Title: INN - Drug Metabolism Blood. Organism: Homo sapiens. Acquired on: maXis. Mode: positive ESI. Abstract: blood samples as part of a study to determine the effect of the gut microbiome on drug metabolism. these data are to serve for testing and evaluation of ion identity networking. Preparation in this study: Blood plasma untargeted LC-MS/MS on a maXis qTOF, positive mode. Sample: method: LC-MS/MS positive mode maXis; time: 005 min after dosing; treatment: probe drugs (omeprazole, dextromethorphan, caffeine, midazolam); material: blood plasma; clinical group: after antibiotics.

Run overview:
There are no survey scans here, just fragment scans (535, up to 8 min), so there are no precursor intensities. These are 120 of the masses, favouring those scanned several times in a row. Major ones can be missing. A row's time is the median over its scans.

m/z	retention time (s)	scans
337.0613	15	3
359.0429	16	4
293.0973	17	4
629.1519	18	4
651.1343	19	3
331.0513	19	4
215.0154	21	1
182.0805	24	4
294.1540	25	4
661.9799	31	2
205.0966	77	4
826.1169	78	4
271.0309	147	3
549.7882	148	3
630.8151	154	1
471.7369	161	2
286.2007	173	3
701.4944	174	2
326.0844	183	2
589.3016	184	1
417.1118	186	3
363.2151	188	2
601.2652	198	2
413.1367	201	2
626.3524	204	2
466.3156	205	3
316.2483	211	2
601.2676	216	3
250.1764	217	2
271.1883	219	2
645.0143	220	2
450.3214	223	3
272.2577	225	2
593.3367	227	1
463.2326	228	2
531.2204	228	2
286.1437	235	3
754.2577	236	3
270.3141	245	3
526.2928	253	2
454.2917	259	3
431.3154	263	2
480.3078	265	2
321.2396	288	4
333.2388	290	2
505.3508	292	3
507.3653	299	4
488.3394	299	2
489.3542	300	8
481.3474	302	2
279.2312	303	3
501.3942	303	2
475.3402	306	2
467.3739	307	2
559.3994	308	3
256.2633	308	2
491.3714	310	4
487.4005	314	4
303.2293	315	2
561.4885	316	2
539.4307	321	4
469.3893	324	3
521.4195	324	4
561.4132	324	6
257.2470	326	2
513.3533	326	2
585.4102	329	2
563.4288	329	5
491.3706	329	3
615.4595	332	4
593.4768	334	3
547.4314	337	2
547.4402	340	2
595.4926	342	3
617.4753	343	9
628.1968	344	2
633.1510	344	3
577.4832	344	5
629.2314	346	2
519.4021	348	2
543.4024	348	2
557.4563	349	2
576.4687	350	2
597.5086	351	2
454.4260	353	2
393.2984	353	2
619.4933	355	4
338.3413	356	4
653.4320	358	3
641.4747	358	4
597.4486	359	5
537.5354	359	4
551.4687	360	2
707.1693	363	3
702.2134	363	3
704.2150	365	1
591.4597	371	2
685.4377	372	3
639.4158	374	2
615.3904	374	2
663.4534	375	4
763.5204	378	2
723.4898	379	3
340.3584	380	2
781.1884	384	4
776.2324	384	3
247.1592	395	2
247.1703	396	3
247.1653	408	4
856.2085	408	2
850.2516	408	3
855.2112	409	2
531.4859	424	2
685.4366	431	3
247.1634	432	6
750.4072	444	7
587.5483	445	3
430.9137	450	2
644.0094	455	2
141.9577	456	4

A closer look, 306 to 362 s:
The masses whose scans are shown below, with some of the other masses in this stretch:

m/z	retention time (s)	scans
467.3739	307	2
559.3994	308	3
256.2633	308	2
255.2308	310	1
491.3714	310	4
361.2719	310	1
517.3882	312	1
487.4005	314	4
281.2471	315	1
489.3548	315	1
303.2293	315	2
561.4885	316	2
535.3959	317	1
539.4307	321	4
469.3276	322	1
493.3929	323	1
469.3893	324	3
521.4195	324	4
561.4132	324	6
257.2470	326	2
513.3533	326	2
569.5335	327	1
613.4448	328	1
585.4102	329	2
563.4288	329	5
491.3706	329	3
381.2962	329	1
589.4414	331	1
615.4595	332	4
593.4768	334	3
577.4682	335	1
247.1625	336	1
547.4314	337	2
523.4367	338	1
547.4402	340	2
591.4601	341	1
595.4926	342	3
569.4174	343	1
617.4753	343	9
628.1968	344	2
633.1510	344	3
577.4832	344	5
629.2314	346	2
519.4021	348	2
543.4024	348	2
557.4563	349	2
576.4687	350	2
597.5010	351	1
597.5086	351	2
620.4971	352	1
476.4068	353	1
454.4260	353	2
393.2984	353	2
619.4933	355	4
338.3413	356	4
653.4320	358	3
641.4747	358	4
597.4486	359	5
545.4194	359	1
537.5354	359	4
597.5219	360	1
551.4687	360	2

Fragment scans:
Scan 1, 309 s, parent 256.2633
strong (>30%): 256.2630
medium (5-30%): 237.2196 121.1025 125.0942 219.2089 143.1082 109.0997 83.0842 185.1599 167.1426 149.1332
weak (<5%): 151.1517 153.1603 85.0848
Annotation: Best ion formula, uncertain: C16H34NO+.

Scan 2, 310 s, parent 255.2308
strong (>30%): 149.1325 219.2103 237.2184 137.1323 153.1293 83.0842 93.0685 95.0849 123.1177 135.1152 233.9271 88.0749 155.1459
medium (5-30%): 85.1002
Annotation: Best ion formula, uncertain: C16H31O2+.

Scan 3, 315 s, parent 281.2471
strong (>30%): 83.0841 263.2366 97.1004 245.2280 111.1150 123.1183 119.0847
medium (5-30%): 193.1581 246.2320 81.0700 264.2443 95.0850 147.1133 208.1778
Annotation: The ion is C18H33O2+. Likely class: Fatty Acyls.
Annotated peaks:
  81.0700 C6H9+
  83.0841 C6H11+
  95.0850 C7H11+
  97.1004 C7H13+
  111.1150 C8H15+
  119.0847 C9H11+
  123.1183 C9H15+
  193.1581 C13H21O+
  245.2280 C18H29+
  263.2366 C18H31O+

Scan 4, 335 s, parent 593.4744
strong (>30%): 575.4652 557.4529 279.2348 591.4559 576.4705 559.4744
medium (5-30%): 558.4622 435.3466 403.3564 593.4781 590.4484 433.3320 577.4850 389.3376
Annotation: The ion is C36H65O6+. A better scan would help confirm this.
Annotated peaks:
  279.2348 C18H31O2+
  389.3376 C26H45O2+
  403.3564 C27H47O2+
  433.3320 C27H45O4+
  435.3466 C27H47O4+
  557.4529 C36H61O4+
  575.4652 C36H63O5+
  593.4781 C36H65O6+ precursor

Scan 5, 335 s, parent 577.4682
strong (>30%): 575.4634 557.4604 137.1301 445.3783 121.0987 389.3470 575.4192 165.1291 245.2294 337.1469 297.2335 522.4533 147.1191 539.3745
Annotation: Neutral losses: HF to 557.4604. By mass alone: 165.1291 C11H17O+. Formula: undetermined. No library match.

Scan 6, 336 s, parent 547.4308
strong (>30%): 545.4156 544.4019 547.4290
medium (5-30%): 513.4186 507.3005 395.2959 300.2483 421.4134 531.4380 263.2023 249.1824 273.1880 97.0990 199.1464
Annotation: Best ion formula, uncertain: C34H59O5+. A better scan would help confirm this.

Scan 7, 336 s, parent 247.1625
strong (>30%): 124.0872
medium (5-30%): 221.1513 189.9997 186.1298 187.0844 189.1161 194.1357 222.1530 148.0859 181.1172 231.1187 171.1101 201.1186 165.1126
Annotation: Best ion formula, uncertain: C11H23N2O4+. A better scan would help confirm this.
Annotated peaks:
  165.1126 C7H17O4+
  181.1172 C6H17N2O4+
  221.1513 C9H21N2O4+

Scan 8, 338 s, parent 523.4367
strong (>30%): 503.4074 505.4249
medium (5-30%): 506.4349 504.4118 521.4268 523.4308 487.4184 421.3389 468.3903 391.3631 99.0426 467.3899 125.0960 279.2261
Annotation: Best ion formula, uncertain: C32H59O5+. Another ion of the same compound would help confirm this.

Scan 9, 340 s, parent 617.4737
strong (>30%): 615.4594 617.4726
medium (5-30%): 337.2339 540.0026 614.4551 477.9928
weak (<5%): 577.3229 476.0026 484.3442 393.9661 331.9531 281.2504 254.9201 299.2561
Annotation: Tentative formulas, best first: C38H65O6+ 0.09. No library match.

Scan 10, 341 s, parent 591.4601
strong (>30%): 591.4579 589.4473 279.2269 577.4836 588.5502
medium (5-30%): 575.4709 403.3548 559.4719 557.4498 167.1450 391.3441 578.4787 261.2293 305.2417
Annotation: By mass alone: 167.1450 C11H19O+. Formula: undetermined. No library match.

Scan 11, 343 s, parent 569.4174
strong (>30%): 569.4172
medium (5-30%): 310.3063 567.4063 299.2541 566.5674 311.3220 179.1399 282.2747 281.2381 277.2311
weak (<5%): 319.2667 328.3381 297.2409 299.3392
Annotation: Best ion formula, uncertain: C34H58NaO5+. Another ion of the same compound would help confirm this.

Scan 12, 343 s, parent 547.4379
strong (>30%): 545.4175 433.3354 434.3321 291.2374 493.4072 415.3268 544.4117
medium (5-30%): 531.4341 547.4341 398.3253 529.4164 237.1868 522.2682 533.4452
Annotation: Best ion formula, uncertain: C34H59O5+. A better scan would help confirm this. Some main peaks are unassigned, so the spectrum may be mixed.

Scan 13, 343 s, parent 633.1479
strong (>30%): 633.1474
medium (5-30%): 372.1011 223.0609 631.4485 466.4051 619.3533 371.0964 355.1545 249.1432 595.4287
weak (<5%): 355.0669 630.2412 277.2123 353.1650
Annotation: Best ion formula, uncertain: C27H30NaO16+. Another ion of the same compound would help confirm this.

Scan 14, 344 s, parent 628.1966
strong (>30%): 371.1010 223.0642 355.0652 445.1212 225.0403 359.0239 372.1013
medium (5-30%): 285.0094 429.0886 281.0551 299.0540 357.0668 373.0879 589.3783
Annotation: Reads as siloxane background ion. A better scan would help confirm this.

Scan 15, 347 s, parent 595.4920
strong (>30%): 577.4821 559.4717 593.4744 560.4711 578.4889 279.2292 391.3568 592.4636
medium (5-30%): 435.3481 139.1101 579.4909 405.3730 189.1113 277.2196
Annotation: Best ion formula, uncertain: C36H67O6+.
Annotated peaks:
  139.1101 C9H15O+
  189.1113 C9H17O4+
  277.2196 C18H29O2+
  279.2292 C18H31O2+
  391.3568 C26H47O2+
  405.3730 C27H49O2+
  435.3481 C27H47O4+
  559.4717 C36H63O4+
  577.4821 C36H65O5+

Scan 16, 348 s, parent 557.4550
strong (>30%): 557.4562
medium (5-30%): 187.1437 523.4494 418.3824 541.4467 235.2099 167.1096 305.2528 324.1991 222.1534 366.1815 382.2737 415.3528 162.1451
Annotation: Best ion formula, uncertain: C36H61O4+. A better scan would help confirm this. Some main peaks are unassigned, so the spectrum may be mixed.

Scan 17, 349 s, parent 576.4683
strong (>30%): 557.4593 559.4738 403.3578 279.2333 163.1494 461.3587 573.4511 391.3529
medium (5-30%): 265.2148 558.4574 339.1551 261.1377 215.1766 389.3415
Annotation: Neutral losses: H2O to 558.4574. By mass alone: 163.1494 C12H19+. Formula: undetermined. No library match.

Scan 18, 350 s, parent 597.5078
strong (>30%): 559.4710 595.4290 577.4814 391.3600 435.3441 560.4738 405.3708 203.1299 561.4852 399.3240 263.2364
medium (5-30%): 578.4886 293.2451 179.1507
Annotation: Best ion formula, uncertain: C36H69O6+. A better scan would help confirm this.
Annotated peaks:
  203.1299 C10H19O4+
  263.2364 C18H31O+
  293.2451 C19H33O2+
  391.3600 C26H47O2+
  405.3708 C27H49O2+
  561.4852 C36H65O4+

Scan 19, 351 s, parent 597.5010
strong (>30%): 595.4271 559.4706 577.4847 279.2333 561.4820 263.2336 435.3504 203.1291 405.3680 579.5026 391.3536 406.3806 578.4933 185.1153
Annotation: Neutral losses: 2 H2O to 561.4820. Formula: undetermined. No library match.

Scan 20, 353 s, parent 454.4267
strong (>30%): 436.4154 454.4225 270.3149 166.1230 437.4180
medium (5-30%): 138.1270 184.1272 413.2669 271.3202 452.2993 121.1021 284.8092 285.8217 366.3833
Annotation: Best ion formula, uncertain: C28H56NO3+.
Annotated peaks:
  121.1021 C9H13+
  138.1270 C9H16N+
  166.1230 C10H16NO+
  270.3149 C18H40N+
  436.4154 C28H54NO2+
  454.4225 C28H56NO3+ precursor

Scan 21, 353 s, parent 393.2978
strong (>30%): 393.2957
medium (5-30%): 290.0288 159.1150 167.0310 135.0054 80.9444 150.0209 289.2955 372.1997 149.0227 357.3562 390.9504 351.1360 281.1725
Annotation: Best ion formula, uncertain: C22H42NaO4+. A better scan would help confirm this.

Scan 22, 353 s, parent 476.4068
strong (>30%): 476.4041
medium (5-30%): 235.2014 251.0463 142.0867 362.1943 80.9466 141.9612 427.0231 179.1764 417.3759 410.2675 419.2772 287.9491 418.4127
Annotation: Best ion formula, uncertain: C28H55NNaO3+. Another ion of the same compound would help confirm this.

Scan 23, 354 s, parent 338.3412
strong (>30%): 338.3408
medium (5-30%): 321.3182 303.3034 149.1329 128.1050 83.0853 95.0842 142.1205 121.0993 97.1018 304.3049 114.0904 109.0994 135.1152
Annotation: Probably FA 22:1 amide, C22H43NO, as [M+H]+.
Annotated peaks:
  83.0853 C6H11+
  95.0842 C7H11+
  97.1018 C7H13+
  109.0994 C8H13+
  114.0904 C6H12NO+
  121.0993 C9H13+
  135.1152 C10H15+
  149.1329 C11H17+
  303.3034 C22H39+
  321.3182 C22H41O+
  338.3408 C22H44NO+ precursor

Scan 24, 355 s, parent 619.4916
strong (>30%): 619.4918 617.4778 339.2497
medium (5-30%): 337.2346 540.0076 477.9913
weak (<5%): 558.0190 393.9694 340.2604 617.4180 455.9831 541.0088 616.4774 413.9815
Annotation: Best ion formula, uncertain: C36H68NaO6+. Another ion of the same compound would help confirm this.

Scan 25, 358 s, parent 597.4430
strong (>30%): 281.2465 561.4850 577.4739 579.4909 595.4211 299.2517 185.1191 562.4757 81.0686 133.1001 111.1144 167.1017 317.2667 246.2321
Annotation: Formula: undetermined. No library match.

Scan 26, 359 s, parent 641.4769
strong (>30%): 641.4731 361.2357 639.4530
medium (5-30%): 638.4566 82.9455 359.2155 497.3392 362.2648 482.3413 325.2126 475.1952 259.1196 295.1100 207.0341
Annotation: Best ion formula, uncertain: C40H65O6+. A better scan would help confirm this.

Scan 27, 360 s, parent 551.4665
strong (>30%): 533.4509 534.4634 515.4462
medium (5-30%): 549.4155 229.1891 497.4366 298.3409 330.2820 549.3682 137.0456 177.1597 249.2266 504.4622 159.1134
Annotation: Best ion formula, uncertain: C34H63O5+. A better scan would help confirm this.

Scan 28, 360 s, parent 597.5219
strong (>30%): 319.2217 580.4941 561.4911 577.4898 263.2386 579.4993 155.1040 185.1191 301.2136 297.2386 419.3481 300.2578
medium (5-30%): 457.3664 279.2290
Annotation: Neutral losses: NH3 to 580.4941. Formula: undetermined. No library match.

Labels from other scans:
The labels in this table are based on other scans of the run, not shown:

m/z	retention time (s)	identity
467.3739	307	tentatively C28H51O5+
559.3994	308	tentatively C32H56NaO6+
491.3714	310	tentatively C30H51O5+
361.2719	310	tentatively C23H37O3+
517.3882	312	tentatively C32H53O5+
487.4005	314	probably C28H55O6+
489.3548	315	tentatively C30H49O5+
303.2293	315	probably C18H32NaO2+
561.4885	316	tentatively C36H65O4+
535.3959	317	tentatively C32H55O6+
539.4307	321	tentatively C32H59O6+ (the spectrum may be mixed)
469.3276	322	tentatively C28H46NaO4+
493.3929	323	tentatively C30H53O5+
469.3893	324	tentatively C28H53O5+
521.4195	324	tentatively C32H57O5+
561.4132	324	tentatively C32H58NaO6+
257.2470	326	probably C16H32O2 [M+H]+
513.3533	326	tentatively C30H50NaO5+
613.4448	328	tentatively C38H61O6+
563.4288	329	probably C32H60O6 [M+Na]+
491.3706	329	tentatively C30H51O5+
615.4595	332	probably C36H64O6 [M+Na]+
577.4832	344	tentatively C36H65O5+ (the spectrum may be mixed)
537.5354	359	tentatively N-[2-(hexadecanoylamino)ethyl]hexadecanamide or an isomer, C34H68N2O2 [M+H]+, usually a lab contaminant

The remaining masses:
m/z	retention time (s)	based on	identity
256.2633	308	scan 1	tentatively C16H34NO+
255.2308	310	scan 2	tentatively C16H31O2+
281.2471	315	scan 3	C18H33O2+
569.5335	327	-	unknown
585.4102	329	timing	probably [M+2Na-H]+ of the molecule that gives 563.4288 (C32H60O6)
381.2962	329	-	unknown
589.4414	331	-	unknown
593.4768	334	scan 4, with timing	probably [M+H]+ of the molecule that gives 615.4595 (C36H64O6)
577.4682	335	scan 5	unknown
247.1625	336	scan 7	tentatively C11H23N2O4+
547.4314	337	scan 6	tentatively C34H59O5+
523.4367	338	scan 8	tentatively C32H59O5+
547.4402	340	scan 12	tentatively C34H59O5+ (the spectrum may be mixed)
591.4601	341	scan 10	unknown
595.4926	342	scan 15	tentatively C36H67O6+
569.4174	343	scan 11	tentatively C34H58NaO5+
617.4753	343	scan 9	unknown
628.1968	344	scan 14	probably a siloxane background ion
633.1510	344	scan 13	tentatively C27H30NaO16+
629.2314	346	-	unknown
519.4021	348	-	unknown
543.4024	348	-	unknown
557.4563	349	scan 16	tentatively C36H61O4+ (the spectrum may be mixed)
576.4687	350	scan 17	unknown
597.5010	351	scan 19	unknown
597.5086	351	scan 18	tentatively C36H69O6+
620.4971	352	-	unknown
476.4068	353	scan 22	tentatively C28H55NNaO3+
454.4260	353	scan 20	tentatively C28H56NO3+
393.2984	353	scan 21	tentatively C22H42NaO4+
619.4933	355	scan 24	tentatively C36H68NaO6+
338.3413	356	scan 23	likely FA 22:1 amide, C22H43NO [M+H]+, usually a lab contaminant
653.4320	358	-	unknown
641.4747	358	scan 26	tentatively C40H65O6+
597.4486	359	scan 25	unknown
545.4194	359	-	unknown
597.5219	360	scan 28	unknown
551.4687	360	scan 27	tentatively C34H63O5+

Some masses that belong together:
- At 329 s, 2 masses probably come from one molecule, C32H60O6: 563.4288 [M+Na]+ and 585.4102 [M+2Na-H]+.
- At 332 s, 2 masses probably come from one molecule, C36H64O6: 615.4595 [M+Na]+ and 593.4768 [M+H]+.